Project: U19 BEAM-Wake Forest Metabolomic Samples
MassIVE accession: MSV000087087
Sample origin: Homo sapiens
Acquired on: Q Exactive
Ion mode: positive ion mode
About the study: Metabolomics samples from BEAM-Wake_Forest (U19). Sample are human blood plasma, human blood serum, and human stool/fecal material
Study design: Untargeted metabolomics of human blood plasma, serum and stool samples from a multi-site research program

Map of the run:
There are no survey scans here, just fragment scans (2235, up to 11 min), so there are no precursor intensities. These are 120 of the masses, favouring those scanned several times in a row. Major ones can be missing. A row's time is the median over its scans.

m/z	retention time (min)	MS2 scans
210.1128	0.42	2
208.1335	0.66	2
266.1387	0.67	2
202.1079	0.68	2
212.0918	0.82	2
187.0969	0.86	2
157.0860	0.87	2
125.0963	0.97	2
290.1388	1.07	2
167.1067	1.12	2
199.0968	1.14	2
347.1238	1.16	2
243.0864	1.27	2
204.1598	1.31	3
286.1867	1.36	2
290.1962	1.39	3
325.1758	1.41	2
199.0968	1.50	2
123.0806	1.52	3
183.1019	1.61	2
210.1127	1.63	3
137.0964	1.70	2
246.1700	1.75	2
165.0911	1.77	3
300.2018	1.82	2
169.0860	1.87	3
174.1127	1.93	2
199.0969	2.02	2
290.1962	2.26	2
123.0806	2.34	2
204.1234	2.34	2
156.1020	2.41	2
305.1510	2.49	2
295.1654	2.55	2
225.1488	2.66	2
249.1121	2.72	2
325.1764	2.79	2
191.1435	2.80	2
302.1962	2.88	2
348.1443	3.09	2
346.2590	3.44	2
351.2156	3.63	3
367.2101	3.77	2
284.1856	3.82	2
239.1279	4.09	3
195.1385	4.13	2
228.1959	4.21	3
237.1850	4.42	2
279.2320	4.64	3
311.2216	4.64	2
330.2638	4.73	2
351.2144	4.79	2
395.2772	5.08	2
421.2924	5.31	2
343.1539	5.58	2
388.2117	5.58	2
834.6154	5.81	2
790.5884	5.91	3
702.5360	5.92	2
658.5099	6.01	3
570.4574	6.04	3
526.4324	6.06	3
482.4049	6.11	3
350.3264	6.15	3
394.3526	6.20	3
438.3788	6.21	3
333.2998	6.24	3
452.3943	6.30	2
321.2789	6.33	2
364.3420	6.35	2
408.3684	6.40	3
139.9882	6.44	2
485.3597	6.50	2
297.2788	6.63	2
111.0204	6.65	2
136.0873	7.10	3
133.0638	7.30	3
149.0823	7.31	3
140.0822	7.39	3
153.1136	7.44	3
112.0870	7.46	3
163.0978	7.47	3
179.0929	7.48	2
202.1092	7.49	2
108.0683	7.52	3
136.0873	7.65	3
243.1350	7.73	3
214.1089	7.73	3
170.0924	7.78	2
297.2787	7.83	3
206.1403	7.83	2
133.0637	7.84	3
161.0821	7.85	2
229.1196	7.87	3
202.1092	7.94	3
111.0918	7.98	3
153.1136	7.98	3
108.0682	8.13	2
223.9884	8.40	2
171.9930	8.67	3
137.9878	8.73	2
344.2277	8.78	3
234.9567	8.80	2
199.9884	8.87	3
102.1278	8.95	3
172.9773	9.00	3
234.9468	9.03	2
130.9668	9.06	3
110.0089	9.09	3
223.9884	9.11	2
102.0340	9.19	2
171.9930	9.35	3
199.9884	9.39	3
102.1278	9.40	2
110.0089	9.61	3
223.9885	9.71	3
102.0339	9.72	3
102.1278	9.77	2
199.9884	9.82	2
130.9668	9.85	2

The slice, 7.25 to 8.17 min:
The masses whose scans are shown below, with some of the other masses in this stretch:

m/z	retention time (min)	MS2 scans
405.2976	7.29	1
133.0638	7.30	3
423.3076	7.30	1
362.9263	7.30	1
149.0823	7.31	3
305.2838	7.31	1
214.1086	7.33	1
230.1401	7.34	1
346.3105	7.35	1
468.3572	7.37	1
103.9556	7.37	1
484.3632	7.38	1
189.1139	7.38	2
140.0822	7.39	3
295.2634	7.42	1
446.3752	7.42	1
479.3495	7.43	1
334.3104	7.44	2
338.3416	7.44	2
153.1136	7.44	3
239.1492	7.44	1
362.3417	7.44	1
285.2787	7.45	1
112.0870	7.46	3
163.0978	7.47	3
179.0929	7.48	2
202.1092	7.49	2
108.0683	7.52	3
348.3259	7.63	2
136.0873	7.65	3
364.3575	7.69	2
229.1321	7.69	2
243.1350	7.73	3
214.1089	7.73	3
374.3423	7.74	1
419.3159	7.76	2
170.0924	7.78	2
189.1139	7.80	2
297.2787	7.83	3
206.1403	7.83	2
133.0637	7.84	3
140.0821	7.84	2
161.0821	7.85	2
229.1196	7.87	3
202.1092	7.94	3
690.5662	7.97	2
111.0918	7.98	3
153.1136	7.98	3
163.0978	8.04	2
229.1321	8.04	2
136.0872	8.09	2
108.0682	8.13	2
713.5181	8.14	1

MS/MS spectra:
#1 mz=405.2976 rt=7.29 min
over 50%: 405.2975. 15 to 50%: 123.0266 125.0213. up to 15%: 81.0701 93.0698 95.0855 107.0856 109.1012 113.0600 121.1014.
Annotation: Best ion formula, uncertain: C23H42NaO4+. Another ion of the same compound would help confirm this. Confidence 0.90.
Fragment ions:
- 81.0701 C6H9+
- 93.0698 C7H9+
- 95.0855 C7H11+
- 107.0856 C8H11+
- 109.1012 C8H13+
- 113.0600 C6H9O2+
- 121.1014 C9H13+
- 125.0213 C4H6NaO3+
- 405.2975 precursor

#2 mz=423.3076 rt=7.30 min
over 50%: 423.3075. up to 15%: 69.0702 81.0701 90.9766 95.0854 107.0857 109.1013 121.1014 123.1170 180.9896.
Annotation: Small ions: 123.1170 C9H15+, 121.1014 C9H13+, 109.1013 C8H13+, 107.0857 C8H11+, 95.0854 C7H11+, 81.0701 C6H9+, 69.0702 C5H9+. Formula: undetermined. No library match.

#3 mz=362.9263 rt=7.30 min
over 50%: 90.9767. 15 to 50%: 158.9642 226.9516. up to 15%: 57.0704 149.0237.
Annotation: Reads as salt cluster ion. Confidence 0.94.

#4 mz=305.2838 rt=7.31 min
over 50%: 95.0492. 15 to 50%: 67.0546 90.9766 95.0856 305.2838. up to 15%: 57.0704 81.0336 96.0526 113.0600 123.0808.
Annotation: Best ion formula, uncertain: C21H37O+. Confidence 0.80.
Fragment ions:
- 57.0704 C4H9+
- 67.0546 C5H7+
- 81.0336 C5H5O+
- 95.0492 C6H7O+
- 95.0856 C7H11+
- 123.0808 C8H11O+
- 305.2838 precursor

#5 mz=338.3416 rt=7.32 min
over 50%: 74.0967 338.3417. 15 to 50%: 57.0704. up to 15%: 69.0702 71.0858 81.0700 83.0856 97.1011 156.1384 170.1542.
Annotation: Ion C22H44NO+, likely [M+H]+ of C22H43NO; structure open. Confidence 0.82.
Fragment ions:
- 57.0704 C4H9+
- 69.0702 C5H9+
- 71.0858 C5H11+
- 74.0967 C4H12N+
- 81.0700 C6H9+
- 83.0856 C6H11+
- 97.1011 C7H13+
- 156.1384 C9H18NO+
- 170.1542 C10H20NO+
- 338.3417 precursor

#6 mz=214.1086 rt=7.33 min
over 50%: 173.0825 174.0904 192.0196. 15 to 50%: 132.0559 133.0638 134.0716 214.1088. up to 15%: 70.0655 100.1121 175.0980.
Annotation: Best ion formula, uncertain: C11H12N5+. Confidence 0.58.
Fragment ions:
- 70.0655 C4H8N+
- 132.0559 C7H6N3+ (C4H6N2 lost)
- 133.0638 C7H7N3+•
- 134.0716 C7H8N3+ (C4H4N2 lost)
- 173.0825 C9H9N4+ (C2H3N lost)
- 174.0904 C9H10N4+•
- 175.0980 C9H11N4+ (C2HN lost)
- 214.1088 precursor

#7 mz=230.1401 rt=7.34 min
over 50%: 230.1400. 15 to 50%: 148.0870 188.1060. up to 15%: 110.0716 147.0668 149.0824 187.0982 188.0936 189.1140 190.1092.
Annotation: Best ion formula, uncertain: C12H16N5+. Confidence 0.83.
Fragment ions:
- 110.0716 C5H8N3+
- 147.0668 C7H7N4+ (C5H9N lost)
- 148.0870 C8H10N3+ (C4H6N2 lost)
- 149.0824 C7H9N4+ (C5H7N lost)
- 187.0982 C10H11N4+ (C2H5N lost)
- 188.0936 C9H10N5+ (C3H6 lost)
- 188.1060 C10H12N4+•
- 189.1140 C10H13N4+ (C2H3N lost)
- 190.1092 C9H12N5+ (C3H4 lost)
- 230.1400 precursor

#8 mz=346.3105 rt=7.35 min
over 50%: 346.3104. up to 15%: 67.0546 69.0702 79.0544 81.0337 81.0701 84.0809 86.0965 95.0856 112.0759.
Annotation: Ion C23H40NO+, likely [M+H]+ of C23H39NO; structure open. Confidence 0.88. Likely class: Piperidines.
Fragment ions:
- 67.0546 C5H7+
- 69.0702 C5H9+
- 79.0544 C6H7+
- 81.0337 C5H5O+
- 81.0701 C6H9+
- 84.0809 C5H10N+
- 86.0965 C5H12N+
- 95.0856 C7H11+
- 112.0759 C6H10NO+
- 346.3104 precursor

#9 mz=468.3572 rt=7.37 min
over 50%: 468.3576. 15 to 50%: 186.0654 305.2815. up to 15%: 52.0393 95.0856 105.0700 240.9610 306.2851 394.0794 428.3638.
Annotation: Small ions: 105.0700 C8H9+, 95.0856 C7H11+. Formula: undetermined. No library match.

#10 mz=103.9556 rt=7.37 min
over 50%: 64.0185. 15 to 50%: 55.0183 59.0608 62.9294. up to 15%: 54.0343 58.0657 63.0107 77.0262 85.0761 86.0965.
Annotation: Formula: undetermined. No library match.

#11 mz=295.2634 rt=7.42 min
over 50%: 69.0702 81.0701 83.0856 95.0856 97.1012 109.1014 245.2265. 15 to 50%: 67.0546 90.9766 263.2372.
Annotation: A weak lead: FA 18:1;O methyl ester, C19H36O3, [M+H-H2O]+. Confidence 0.65.
Fragment ions:
- 67.0546 C5H7+
- 69.0702 C5H9+
- 81.0701 C6H9+
- 83.0856 C6H11+
- 95.0856 C7H11+
- 97.1012 C7H13+
- 109.1014 C8H13+
- 245.2265 C18H29+
- 263.2372 C18H31O+ (CH4O lost)

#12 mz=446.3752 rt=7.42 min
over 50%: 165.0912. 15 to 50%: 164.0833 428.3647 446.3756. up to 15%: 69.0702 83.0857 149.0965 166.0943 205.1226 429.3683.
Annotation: Losses from the precursor: H2O to 428.3647. Formula candidates: C27H48N3O2+ 0.56. If right, neutral C27H47N3O2, [M+H]+. Assuming C27H48N3O2+: fragments: 428.3647 C27H46N3O+, 205.1226 C13H17O2+, 165.0912 C10H13O2+, 83.0857 C6H11+. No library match.

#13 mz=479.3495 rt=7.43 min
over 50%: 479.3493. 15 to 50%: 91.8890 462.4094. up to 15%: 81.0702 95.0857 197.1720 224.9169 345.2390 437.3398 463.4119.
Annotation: Composition C30H48NaO3+; not identified further. Another ion of the same compound would help confirm this.

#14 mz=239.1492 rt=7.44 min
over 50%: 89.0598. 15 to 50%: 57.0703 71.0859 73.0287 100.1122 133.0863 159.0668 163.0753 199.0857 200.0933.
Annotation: Best ion formula, uncertain: C10H23O6+. Confidence 0.59.
Candidates for C10H22O6 [M+H]+, with the chance of each:
- pentaethylene glycol, OCCOCCOCCOCCOCCO (43%)
- not listed (57%)
Fragment ions:
- 57.0703 C4H9+
- 71.0859 C5H11+
- 73.0287 C3H5O2+
- 89.0598 C4H9O2+
- 133.0863 C6H13O3+

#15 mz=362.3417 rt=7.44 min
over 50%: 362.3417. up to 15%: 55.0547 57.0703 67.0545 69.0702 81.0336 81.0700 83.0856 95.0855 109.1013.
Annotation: Ion C24H44NO+, likely [M+H]+ of C24H43NO; structure open. Confidence 0.94. Likely class: Fatty Acyls.
Fragment ions:
- 55.0547 C4H7+
- 57.0703 C4H9+
- 67.0545 C5H7+
- 69.0702 C5H9+
- 81.0336 C5H5O+
- 81.0700 C6H9+
- 83.0856 C6H11+
- 95.0855 C7H11+
- 109.1013 C8H13+
- 362.3417 precursor

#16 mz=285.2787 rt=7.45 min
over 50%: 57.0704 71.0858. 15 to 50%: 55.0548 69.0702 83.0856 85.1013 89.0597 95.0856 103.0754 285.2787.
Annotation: Tentatively stearic acid, CCCCCCCCCCCCCCCCCC(=O)O or a related isomer (C18H36O2, [M+H]+). Confidence 0.51. Likely class: Fatty Acyls.
Fragment ions:
- 55.0548 C4H7+
- 57.0704 C4H9+
- 69.0702 C5H9+
- 71.0858 C5H11+
- 83.0856 C6H11+
- 85.1013 C6H13+
- 95.0856 C7H11+
- 103.0754 C5H11O2+
- 285.2787 precursor

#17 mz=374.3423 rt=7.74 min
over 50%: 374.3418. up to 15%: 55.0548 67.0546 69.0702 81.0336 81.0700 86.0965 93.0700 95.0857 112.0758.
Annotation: Ion C25H44NO+, likely [M+H]+ of C25H43NO; structure open. Confidence 0.94.
Fragment ions:
- 55.0548 C4H7+
- 67.0546 C5H7+
- 69.0702 C5H9+
- 81.0336 C5H5O+
- 81.0700 C6H9+
- 86.0965 C5H12N+
- 93.0700 C7H9+
- 95.0857 C7H11+
- 112.0758 C6H10NO+
- 374.3418 precursor

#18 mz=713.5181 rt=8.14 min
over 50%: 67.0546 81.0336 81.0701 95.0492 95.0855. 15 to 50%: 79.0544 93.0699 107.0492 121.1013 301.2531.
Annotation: Small ions: 121.1013 C9H13+, 107.0492 C7H7O+, 95.0855 C7H11+, 95.0492 C6H7O+, 93.0699 C7H9+, 81.0701 C6H9+, 81.0336 C5H5O+, 79.0544 C6H7+, 67.0546 C5H7+. Formula candidates: C40H73O10+ 0.31. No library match.

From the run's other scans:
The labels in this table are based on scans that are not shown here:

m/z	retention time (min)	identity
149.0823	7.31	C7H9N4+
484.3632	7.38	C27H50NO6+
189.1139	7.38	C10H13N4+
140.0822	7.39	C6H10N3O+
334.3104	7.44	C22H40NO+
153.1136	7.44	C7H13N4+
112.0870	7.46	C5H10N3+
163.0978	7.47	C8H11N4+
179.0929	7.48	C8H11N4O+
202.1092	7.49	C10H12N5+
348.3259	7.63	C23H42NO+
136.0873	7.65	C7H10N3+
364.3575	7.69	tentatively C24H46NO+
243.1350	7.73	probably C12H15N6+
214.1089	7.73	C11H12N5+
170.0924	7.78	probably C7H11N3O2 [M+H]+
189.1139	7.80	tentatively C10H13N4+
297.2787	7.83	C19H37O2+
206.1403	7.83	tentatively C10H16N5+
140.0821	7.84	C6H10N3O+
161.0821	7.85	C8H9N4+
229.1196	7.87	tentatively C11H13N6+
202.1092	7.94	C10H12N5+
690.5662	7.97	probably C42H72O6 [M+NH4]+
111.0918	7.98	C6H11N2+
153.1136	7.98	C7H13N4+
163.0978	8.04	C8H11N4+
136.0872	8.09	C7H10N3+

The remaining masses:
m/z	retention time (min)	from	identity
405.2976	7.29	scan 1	tentatively C23H42NaO4+
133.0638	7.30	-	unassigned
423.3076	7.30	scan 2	unassigned
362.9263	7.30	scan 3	probably a salt cluster ion
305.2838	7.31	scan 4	tentatively C21H37O+
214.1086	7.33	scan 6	tentatively C11H12N5+
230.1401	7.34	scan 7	tentatively C12H16N5+
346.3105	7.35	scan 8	probably C23H39NO [M+H]+
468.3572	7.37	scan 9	unassigned
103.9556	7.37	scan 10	unassigned
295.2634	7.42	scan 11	tentatively FA 18:1;O methyl ester, C19H36O3 [M+H-H2O]+
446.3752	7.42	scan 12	unassigned
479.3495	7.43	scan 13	probably C30H48NaO3+
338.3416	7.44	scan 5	probably C22H43NO [M+H]+
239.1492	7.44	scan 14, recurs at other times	tentatively C10H23O6+ (perhaps background, or a peak's tail)
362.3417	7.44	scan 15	probably C24H43NO [M+H]+
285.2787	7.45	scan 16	tentatively stearic acid or an isomer, C18H36O2 [M+H]+
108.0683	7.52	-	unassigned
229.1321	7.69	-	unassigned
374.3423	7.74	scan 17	probably C25H43NO [M+H]+
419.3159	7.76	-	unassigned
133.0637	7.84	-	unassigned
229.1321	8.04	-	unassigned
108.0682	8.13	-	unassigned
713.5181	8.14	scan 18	unassigned